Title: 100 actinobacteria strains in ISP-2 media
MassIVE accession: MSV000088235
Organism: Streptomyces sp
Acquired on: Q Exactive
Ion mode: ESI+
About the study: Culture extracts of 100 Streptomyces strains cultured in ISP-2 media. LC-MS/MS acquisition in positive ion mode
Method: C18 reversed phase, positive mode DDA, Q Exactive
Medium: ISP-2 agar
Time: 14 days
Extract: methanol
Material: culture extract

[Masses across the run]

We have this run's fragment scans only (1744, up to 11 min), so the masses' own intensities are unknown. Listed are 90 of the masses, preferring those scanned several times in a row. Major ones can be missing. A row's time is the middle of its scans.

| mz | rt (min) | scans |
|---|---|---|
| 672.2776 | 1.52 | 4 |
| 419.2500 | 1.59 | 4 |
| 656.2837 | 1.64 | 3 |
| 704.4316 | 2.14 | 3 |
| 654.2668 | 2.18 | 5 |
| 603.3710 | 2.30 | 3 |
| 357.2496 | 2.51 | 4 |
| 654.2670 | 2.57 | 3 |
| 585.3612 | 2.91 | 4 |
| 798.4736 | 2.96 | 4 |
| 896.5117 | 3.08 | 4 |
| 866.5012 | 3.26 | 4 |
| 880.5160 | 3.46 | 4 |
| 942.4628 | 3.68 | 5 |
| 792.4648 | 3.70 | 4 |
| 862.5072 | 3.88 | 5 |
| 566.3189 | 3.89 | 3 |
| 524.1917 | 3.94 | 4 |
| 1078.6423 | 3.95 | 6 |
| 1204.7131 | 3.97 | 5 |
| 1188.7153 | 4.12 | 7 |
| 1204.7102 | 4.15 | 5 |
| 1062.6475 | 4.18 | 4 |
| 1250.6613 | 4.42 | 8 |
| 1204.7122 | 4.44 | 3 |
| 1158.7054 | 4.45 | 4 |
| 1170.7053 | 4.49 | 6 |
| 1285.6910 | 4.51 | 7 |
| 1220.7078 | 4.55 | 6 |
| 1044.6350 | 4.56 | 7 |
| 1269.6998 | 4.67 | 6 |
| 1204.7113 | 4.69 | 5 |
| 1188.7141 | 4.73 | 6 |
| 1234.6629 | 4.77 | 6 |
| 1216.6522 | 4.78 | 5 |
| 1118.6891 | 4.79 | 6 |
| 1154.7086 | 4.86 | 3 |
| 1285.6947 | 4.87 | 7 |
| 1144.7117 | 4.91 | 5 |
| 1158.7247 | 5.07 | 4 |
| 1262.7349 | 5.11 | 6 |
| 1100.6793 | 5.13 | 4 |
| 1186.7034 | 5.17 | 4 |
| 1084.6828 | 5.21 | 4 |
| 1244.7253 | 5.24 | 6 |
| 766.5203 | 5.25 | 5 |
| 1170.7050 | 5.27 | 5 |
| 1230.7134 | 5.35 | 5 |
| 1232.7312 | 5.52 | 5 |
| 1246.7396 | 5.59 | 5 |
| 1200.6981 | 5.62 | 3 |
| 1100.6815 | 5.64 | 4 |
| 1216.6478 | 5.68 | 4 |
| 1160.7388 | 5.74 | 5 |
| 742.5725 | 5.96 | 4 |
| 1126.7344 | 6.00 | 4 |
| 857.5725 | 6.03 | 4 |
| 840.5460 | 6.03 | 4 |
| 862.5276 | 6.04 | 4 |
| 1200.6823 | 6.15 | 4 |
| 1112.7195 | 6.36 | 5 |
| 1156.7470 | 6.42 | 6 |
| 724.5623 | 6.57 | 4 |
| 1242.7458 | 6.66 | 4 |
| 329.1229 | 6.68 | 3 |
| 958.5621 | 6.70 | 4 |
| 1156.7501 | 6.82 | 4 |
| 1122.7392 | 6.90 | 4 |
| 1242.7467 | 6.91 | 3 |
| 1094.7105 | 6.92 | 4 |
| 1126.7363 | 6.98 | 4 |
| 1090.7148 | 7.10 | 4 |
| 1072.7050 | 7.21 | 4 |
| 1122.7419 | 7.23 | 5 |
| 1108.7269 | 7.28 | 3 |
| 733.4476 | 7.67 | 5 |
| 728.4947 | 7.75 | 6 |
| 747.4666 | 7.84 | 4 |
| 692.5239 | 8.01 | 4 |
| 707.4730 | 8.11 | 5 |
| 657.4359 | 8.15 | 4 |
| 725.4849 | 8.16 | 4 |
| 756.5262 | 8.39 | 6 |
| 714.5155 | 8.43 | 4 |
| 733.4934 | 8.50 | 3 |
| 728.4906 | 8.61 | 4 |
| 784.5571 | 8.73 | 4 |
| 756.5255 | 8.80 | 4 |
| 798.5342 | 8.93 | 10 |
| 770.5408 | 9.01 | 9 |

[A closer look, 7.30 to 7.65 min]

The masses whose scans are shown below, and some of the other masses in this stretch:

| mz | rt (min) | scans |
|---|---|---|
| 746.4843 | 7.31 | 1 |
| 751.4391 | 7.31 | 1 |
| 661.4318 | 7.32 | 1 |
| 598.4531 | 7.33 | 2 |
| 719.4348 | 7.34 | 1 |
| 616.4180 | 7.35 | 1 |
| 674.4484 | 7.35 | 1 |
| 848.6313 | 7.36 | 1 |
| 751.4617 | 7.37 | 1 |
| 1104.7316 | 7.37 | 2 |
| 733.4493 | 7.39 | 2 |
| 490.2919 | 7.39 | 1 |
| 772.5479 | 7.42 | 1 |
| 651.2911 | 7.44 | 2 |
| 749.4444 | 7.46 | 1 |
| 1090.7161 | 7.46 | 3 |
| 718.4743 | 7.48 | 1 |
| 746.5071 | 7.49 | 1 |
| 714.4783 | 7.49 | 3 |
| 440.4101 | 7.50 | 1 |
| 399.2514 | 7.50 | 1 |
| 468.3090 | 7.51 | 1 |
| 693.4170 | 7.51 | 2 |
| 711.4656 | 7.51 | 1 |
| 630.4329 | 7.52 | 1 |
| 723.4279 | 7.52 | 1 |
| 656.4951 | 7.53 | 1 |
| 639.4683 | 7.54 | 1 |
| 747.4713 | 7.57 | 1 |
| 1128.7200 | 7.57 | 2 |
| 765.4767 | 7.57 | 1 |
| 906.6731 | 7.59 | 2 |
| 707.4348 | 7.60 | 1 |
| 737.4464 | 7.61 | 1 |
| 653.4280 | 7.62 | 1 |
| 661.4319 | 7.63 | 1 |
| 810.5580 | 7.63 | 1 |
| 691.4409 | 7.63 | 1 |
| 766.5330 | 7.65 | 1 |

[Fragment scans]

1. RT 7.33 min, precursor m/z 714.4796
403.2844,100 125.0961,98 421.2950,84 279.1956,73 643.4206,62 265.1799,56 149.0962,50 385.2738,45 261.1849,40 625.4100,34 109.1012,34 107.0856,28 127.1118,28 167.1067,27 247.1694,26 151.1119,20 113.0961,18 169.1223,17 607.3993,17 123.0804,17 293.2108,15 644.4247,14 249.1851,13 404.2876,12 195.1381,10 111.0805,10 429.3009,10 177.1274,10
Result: Likely formula C38H64O11 ([M+NH4]+, ion C38H68NO11+).
Peaks:
  643.4206 = C38H59O8+
  625.4100 = C38H57O7+
  421.2950 = C25H41O5+
  403.2844 = C25H39O4+
  385.2738 = C25H37O3+
  293.2108 = C18H29O3+
  279.1956 = C17H27O3+
  265.1799 = C16H25O3+
  261.1849 = C17H25O2+
  249.1851 = C16H25O2+
  247.1694 = C16H23O2+
  195.1381 = C12H19O2+
  177.1274 = C12H17O+
  169.1223 = C10H17O2+
  167.1067 = C10H15O2+
  151.1119 = C10H15O+
  149.0962 = C10H13O+
  127.1118 = C8H15O+
  125.0961 = C8H13O+
  123.0804 = C8H11O+
  113.0961 = C7H13O+
  111.0805 = C7H11O+
  109.1012 = C8H13+
  107.0856 = C8H11+

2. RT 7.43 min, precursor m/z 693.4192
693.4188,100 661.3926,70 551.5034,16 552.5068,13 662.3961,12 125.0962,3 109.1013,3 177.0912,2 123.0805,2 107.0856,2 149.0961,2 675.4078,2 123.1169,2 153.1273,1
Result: Ion formula probably C36H62NaO11+.
Peaks:
  693.4188 = precursor
  661.3926 = C35H58NaO10+ (CH4O lost)
  125.0962 = C8H13O+
Ranked candidates for C36H62O11 [M+Na]+:
  0.13 COC(C(C)C(=O)O)C(C)C1OC2(CCC(C3CCC(C)(C4OC(C5(O)OC(C)(C(C)O)CC5C)CC4C)O3)O2)C(C)C(OC)C1C
  0.87 not listed

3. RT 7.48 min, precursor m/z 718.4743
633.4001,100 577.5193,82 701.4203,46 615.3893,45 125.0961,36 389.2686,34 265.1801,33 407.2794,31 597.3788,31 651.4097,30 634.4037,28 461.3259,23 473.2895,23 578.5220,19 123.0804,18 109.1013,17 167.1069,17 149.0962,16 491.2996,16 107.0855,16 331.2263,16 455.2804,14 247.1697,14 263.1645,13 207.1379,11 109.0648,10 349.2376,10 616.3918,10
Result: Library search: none. Formula: undetermined. Low-mass fragments fit 167.1069 C10H15O2+, 149.0962 C10H13O+, 125.0961 C8H13O+, 123.0804 C8H11O+, 109.1013 C8H13+, 109.0648 C7H9O+, 107.0855 C8H11+.

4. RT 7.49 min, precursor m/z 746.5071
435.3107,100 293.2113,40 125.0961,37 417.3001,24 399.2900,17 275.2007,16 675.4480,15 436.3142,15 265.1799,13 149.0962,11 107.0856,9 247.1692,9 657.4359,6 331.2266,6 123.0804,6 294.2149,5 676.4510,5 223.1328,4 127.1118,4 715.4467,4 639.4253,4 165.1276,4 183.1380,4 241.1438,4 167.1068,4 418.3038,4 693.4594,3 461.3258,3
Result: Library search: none. Formula: undetermined. Low-mass fragments fit 149.0962 C10H13O+, 125.0961 C8H13O+, 123.0804 C8H11O+, 107.0856 C8H11+.

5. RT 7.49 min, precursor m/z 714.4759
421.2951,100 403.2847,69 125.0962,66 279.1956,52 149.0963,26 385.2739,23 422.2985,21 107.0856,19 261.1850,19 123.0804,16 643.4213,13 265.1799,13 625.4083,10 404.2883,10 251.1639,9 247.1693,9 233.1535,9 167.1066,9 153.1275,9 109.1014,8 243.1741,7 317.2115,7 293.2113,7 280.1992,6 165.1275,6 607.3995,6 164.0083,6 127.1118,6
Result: Likely formula C38H64O11 ([M+NH4]+, ion C38H68NO11+).
Peaks:
  643.4213 = C38H59O8+
  625.4083 = C38H57O7+
  421.2951 = C25H41O5+
  403.2847 = C25H39O4+
  385.2739 = C25H37O3+
  317.2115 = C20H29O3+
  293.2113 = C18H29O3+
  279.1956 = C17H27O3+
  265.1799 = C16H25O3+
  261.1850 = C17H25O2+
  251.1639 = C15H23O3+
  247.1693 = C16H23O2+
  243.1741 = C17H23O+
  233.1535 = C15H21O2+
  167.1066 = C10H15O2+
  165.1275 = C11H17O+
  153.1275 = C10H17O+
  149.0963 = C10H13O+
  127.1118 = C8H15O+
  125.0962 = C8H13O+
  123.0804 = C8H11O+
  109.1014 = C8H13+
  107.0856 = C8H11+

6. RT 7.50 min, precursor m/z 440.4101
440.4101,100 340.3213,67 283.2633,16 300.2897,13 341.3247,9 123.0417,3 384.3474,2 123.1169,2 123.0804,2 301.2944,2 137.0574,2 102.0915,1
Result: Likely formula C27H53NO3 ([M+H]+, ion C27H54NO3+).
Peaks:
  440.4101 = precursor
  340.3213 = C21H42NO2+
  300.2897 = C18H38NO2+
  283.2633 = C18H35O2+
Ranked candidates for C27H53NO3 [M+H]+:
  0.21 CCCCCCCCCCCCCCCC(=O)OCCN1C(C)(C)CC(O)CC1(C)C (in silico)
  0.79 not listed

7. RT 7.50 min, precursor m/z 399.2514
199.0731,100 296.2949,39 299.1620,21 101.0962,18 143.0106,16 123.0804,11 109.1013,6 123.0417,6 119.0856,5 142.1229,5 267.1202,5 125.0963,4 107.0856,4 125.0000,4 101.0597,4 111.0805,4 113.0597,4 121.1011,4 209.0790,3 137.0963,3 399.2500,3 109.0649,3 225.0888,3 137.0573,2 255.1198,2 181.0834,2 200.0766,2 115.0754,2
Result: Likely Tri(butoxyethyl)phosphate, CCCCOCCOP(=O)(OCCOCCCC)OCCOCCCC (C18H39O7P, [M+H]+). Likely class: Organic phosphoric acids and derivatives.
Peaks:
  399.2500 = precursor
  299.1620 = C12H28O6P+
  199.0731 = C6H16O5P+
  143.0106 = C2H8O5P+
  125.0963 = C8H13O+
  125.0000 = C2H6O4P+
  123.0804 = C8H11O+
  119.0856 = C9H11+
  109.1013 = C8H13+
  107.0856 = C8H11+
  101.0962 = C6H13O+
Ranked candidates for C18H39O7P [M+H]+:
  0.89 Tri(butoxyethyl)phosphate, CCCCOCCOP(=O)(OCCOCCCC)OCCOCCCC
  0.11 not listed

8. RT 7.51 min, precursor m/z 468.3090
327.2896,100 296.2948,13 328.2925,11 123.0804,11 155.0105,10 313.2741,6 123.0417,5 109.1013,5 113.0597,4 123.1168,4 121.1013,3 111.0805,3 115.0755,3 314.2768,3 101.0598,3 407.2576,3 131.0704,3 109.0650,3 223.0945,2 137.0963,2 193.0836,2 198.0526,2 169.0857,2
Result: [M+H]+ of LPE 17:0, C22H46NO7P (rule-based lipid annotation). Branching and the place of the chain on the backbone are not determined.
Peaks:
  327.2896 = C20H39O3+
  313.2741 = C19H37O3+
  296.2948 = C19H38NO+
  155.0105 = C3H8O5P+
  123.0804 = C8H11O+
  113.0597 = C6H9O2+
  109.1013 = C8H13+

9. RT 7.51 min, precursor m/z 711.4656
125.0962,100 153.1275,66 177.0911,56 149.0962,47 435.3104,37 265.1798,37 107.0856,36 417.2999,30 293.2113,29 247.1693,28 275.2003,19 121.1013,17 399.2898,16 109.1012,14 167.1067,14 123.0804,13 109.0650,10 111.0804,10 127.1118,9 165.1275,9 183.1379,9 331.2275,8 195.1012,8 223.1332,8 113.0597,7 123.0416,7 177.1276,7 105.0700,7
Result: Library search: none. Formula candidates: C39H67O11+ 0.24. Low-mass fragments fit 165.1275 C11H17O+, 153.1275 C10H17O+, 149.0962 C10H13O+, 127.1118 C8H15O+, 125.0962 C8H13O+, 123.0804 C8H11O+, 121.1013 C9H13+, 113.0597 C6H9O2+, 111.0804 C7H11O+, 109.1012 C8H13+, 109.0650 C7H9O+, 107.0856 C8H11+, 105.0700 C8H9+.

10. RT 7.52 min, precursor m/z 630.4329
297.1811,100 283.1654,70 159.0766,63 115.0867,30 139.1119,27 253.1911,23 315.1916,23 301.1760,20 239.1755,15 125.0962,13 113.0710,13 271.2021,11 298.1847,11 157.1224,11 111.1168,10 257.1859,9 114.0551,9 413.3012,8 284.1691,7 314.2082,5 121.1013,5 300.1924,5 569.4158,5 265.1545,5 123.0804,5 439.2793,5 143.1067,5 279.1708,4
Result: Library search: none. Formula candidates: C32H60N3O9+ 0.20. Low-mass fragments fit 159.0766 C6H11N2O3+, 157.1224 C9H17O2+, 139.1119 C9H15O+, 125.0962 C8H13O+, 123.0804 C8H11O+, 121.1013 C9H13+, 115.0867 C5H11N2O+, 114.0551 C5H8NO2+, 113.0710 C5H9N2O+, 111.1168 C8H15+.

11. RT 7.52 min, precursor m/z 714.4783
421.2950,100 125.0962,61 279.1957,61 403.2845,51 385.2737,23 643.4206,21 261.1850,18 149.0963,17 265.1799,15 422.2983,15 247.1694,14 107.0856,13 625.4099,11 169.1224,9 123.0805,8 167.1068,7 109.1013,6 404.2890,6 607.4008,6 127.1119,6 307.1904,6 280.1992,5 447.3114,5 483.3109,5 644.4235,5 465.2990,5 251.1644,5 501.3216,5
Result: Likely formula C38H64O11 ([M+NH4]+, ion C38H68NO11+).
Peaks:
  643.4206 = C38H59O8+
  625.4099 = C38H57O7+
  447.3114 = C27H43O5+
  421.2950 = C25H41O5+
  403.2845 = C25H39O4+
  385.2737 = C25H37O3+
  307.1904 = C18H27O4+
  279.1957 = C17H27O3+
  265.1799 = C16H25O3+
  261.1850 = C17H25O2+
  251.1644 = C15H23O3+
  247.1694 = C16H23O2+
  169.1224 = C10H17O2+
  167.1068 = C10H15O2+
  149.0963 = C10H13O+
  127.1119 = C8H15O+
  125.0962 = C8H13O+
  123.0805 = C8H11O+
  109.1013 = C8H13+
  107.0856 = C8H11+

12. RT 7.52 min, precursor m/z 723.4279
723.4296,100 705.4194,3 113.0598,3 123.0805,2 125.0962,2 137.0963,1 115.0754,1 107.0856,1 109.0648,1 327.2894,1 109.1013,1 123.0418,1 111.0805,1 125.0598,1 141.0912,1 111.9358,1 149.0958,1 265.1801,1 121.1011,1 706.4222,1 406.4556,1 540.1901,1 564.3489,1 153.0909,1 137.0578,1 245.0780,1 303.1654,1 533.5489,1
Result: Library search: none. Formula candidates: C34H63N2O14+ 0.66. If right, neutral C34H62N2O14, [M+H]+. Under C34H63N2O14+: assigned product ions: 705.4194 C34H61N2O13+, 327.2894 C20H39O3+, 265.1801 C16H25O3+, 153.0909 C9H13O2+, 149.0958 C10H13O+, 141.0912 C8H13O2+, 137.0963 C9H13O+, 125.0962 C8H13O+, 125.0598 C7H9O2+, 123.0805 C8H11O+, 121.1011 C9H13+, 115.0754 C6H11O2+, 113.0598 C6H9O2+, 111.0805 C7H11O+, 109.1013 C8H13+, 109.0648 C7H9O+, 107.0856 C8H11+. Losses from the precursor: H2O to 705.4194.

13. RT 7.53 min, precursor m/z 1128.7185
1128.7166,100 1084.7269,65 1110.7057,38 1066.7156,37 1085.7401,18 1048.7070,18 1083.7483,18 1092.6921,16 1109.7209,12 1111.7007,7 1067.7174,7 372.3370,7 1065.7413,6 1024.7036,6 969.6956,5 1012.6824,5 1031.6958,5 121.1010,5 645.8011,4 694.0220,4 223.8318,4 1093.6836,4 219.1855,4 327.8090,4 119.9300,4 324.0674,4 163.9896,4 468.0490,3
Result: Likely formula C58H101N3O18 ([M+H]+, ion C58H102N3O18+).
Peaks:
  1128.7166 = precursor
  1110.7057 = C58H100N3O17+ (H2O lost)
  1092.6921 = C58H98N3O16+ (2 H2O lost)
  1084.7269 = C57H102N3O16+ (CO2 lost)
  1066.7156 = C57H100N3O15+ (CH2O3 lost)
  1048.7070 = C57H98N3O14+ (CH4O4 lost)
  1031.6958 = C54H99N2O16+ (C4H3NO2 lost)
  1024.7036 = C55H98N3O14+
  1012.6824 = C57H94N3O12+
  372.3370 = C24H42N3+
  324.0674 = C9H14N3O10+
  219.1855 = C14H23N2+
  121.1010 = C9H13+

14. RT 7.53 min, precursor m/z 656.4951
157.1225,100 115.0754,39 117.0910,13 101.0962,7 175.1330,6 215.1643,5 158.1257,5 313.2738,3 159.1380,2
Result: Likely formula C33H66O11 ([M+NH4]+, ion C33H70NO11+).
Peaks:
  215.1643 = C12H23O3+
  175.1330 = C9H19O3+
  157.1225 = C9H17O2+
  117.0910 = C6H13O2+
  115.0754 = C6H11O2+
  101.0962 = C6H13O+
Ranked candidates for C33H66O11 [M+NH4]+:
  0.09 C=CCOCC(C)OCC(C)OCC(C)OCC(C)OCC(C)OCC(C)OCC(C)OCC(C)OCC(C)OCC(C)O (in silico)
  0.06 C=CCOC(C)COC(C)COC(C)COC(C)COC(C)COC(C)COC(C)COC(C)COC(C)COC(C)CO (in silico)
  0.05 C=CCOCCCOCCCOCCCOCCCOCCCOCCCOCCCOCCCOCCCOCC(C)O
  0.03 CCC(C)(C)C(=O)OCC(C)OCC(C)OCC(C)OCC(C)OCC(C)OCC(C)OCC(C)OCC(C)OCC(C)O
  0.77 not listed

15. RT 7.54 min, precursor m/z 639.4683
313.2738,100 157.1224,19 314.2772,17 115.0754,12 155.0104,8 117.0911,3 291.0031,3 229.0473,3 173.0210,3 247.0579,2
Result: Comes out with scan 14, and together they fit one molecule, C33H66O11, as [M+NH4]+ there and [M+H]+ here. So this ion is probably C33H67O11+.
Peaks:
  313.2738 = C19H37O3+
  157.1224 = C9H17O2+
  115.0754 = C6H11O2+

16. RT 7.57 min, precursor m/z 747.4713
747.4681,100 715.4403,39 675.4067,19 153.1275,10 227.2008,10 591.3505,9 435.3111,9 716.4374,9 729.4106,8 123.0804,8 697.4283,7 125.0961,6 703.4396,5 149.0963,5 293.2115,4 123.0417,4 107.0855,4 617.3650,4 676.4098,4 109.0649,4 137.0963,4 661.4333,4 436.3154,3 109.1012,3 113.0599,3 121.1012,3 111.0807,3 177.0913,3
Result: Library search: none. Formula: undetermined. Low-mass fragments fit 153.1275 C10H17O+, 149.0963 C10H13O+, 137.0963 C9H13O+, 125.0961 C8H13O+, 123.0804 C8H11O+, 121.1012 C9H13+, 113.0599 C6H9O2+, 111.0807 C7H11O+, 109.1012 C8H13+, 109.0649 C7H9O+, 107.0855 C8H11+.

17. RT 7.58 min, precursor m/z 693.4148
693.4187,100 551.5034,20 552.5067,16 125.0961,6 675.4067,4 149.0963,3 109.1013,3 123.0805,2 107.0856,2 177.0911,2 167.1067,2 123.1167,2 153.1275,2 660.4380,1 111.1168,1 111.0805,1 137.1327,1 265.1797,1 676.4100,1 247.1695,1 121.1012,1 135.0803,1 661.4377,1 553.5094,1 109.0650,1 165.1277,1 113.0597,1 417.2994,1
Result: Ion formula probably C36H62NaO11+. This scan alone may not settle the call.

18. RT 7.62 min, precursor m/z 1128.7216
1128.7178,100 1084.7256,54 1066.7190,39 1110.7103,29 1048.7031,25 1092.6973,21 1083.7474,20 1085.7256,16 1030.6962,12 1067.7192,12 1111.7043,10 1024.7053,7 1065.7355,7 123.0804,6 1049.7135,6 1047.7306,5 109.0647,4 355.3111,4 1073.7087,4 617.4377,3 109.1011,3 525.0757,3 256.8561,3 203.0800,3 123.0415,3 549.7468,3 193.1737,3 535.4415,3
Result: Likely formula C58H101N3O18 ([M+H]+, ion C58H102N3O18+).
Peaks:
  1128.7178 = precursor
  1092.6973 = C58H98N3O16+ (2 H2O lost)
  1084.7256 = C57H102N3O16+ (CO2 lost)
  1073.7087 = C56H101N2O17+ (C2HNO lost)
  1067.7192 = C57H101N3O15+•
  1066.7190 = C57H100N3O15+ (CH2O3 lost)
  1048.7031 = C57H98N3O14+ (CH4O4 lost)
  1024.7053 = C55H98N3O14+
  355.3111 = C24H39N2+
  123.0804 = C8H11O+
  109.1011 = C8H13+
  109.0647 = C7H9O+

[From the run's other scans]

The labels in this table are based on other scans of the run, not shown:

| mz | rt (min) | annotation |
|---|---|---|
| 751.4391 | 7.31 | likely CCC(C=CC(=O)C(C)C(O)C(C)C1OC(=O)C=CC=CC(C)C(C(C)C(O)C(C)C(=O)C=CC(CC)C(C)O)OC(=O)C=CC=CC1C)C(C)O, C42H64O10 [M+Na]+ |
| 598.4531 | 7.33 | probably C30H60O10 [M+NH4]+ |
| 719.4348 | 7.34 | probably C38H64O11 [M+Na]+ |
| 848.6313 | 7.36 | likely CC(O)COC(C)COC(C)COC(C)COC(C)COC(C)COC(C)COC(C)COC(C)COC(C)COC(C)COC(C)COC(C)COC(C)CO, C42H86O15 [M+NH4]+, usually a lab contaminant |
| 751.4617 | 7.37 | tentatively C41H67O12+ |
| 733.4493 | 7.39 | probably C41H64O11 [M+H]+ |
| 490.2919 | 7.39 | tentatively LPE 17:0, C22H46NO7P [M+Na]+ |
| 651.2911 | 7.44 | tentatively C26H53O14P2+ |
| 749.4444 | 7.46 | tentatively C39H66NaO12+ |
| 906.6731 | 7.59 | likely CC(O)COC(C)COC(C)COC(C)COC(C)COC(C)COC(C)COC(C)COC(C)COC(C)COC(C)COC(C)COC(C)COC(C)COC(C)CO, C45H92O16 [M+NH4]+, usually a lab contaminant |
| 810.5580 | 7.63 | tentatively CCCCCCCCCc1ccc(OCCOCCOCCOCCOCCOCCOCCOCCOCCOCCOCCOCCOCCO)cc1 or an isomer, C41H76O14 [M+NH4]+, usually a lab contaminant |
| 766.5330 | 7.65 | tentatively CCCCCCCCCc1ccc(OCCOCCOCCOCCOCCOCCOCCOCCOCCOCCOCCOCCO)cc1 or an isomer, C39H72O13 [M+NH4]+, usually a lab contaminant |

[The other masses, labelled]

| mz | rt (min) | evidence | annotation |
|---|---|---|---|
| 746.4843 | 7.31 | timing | probably [M+NH4]+ of the molecule that gives 751.4391 (C42H64O10) |
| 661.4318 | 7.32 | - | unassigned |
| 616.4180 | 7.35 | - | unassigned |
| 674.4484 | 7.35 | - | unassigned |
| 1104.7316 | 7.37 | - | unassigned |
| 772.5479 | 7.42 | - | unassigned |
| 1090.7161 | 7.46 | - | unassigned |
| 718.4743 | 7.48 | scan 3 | unassigned |
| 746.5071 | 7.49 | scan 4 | unassigned |
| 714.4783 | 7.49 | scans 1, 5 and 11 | probably C38H64O11 [M+NH4]+ |
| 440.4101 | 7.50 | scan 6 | probably C27H53NO3 [M+H]+ |
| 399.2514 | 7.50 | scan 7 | likely Tri(butoxyethyl)phosphate, C18H39O7P [M+H]+, usually a lab contaminant |
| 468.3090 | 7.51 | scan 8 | LPE 17:0, C22H46NO7P [M+H]+ |
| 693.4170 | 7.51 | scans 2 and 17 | tentatively C36H62NaO11+ |
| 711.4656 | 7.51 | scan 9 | unassigned |
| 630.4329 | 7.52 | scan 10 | unassigned |
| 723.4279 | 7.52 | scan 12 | unassigned |
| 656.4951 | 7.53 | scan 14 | probably C33H66O11 [M+NH4]+ |
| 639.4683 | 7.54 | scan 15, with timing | probably [M+H]+ of the molecule that gives 656.4951 (C33H66O11) |
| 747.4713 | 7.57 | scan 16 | unassigned |
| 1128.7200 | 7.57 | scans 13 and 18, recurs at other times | probably C58H101N3O18 [M+H]+ (perhaps background, or a peak's tail) |
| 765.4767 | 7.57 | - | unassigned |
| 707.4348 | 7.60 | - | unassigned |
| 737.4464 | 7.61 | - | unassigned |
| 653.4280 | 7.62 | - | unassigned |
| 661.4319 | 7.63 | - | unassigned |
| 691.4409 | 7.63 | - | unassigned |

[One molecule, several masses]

- At 7.31 min, 2 masses probably come from one molecule, likely CCC(C=CC(=O)C(C)C(O)C(C)C1OC(=O)C=CC=CC(C)C(C(C)C(O)C(C)C(=O)C=CC(CC)C(C)O)OC(=O)C=CC=CC1C)C(C)O (C42H64O10): 751.4391 [M+Na]+ and 746.4843 [M+NH4]+.
- At 7.53 min, 2 masses probably come from one molecule, C33H66O11: 656.4951 [M+NH4]+ and 639.4683 [M+H]+.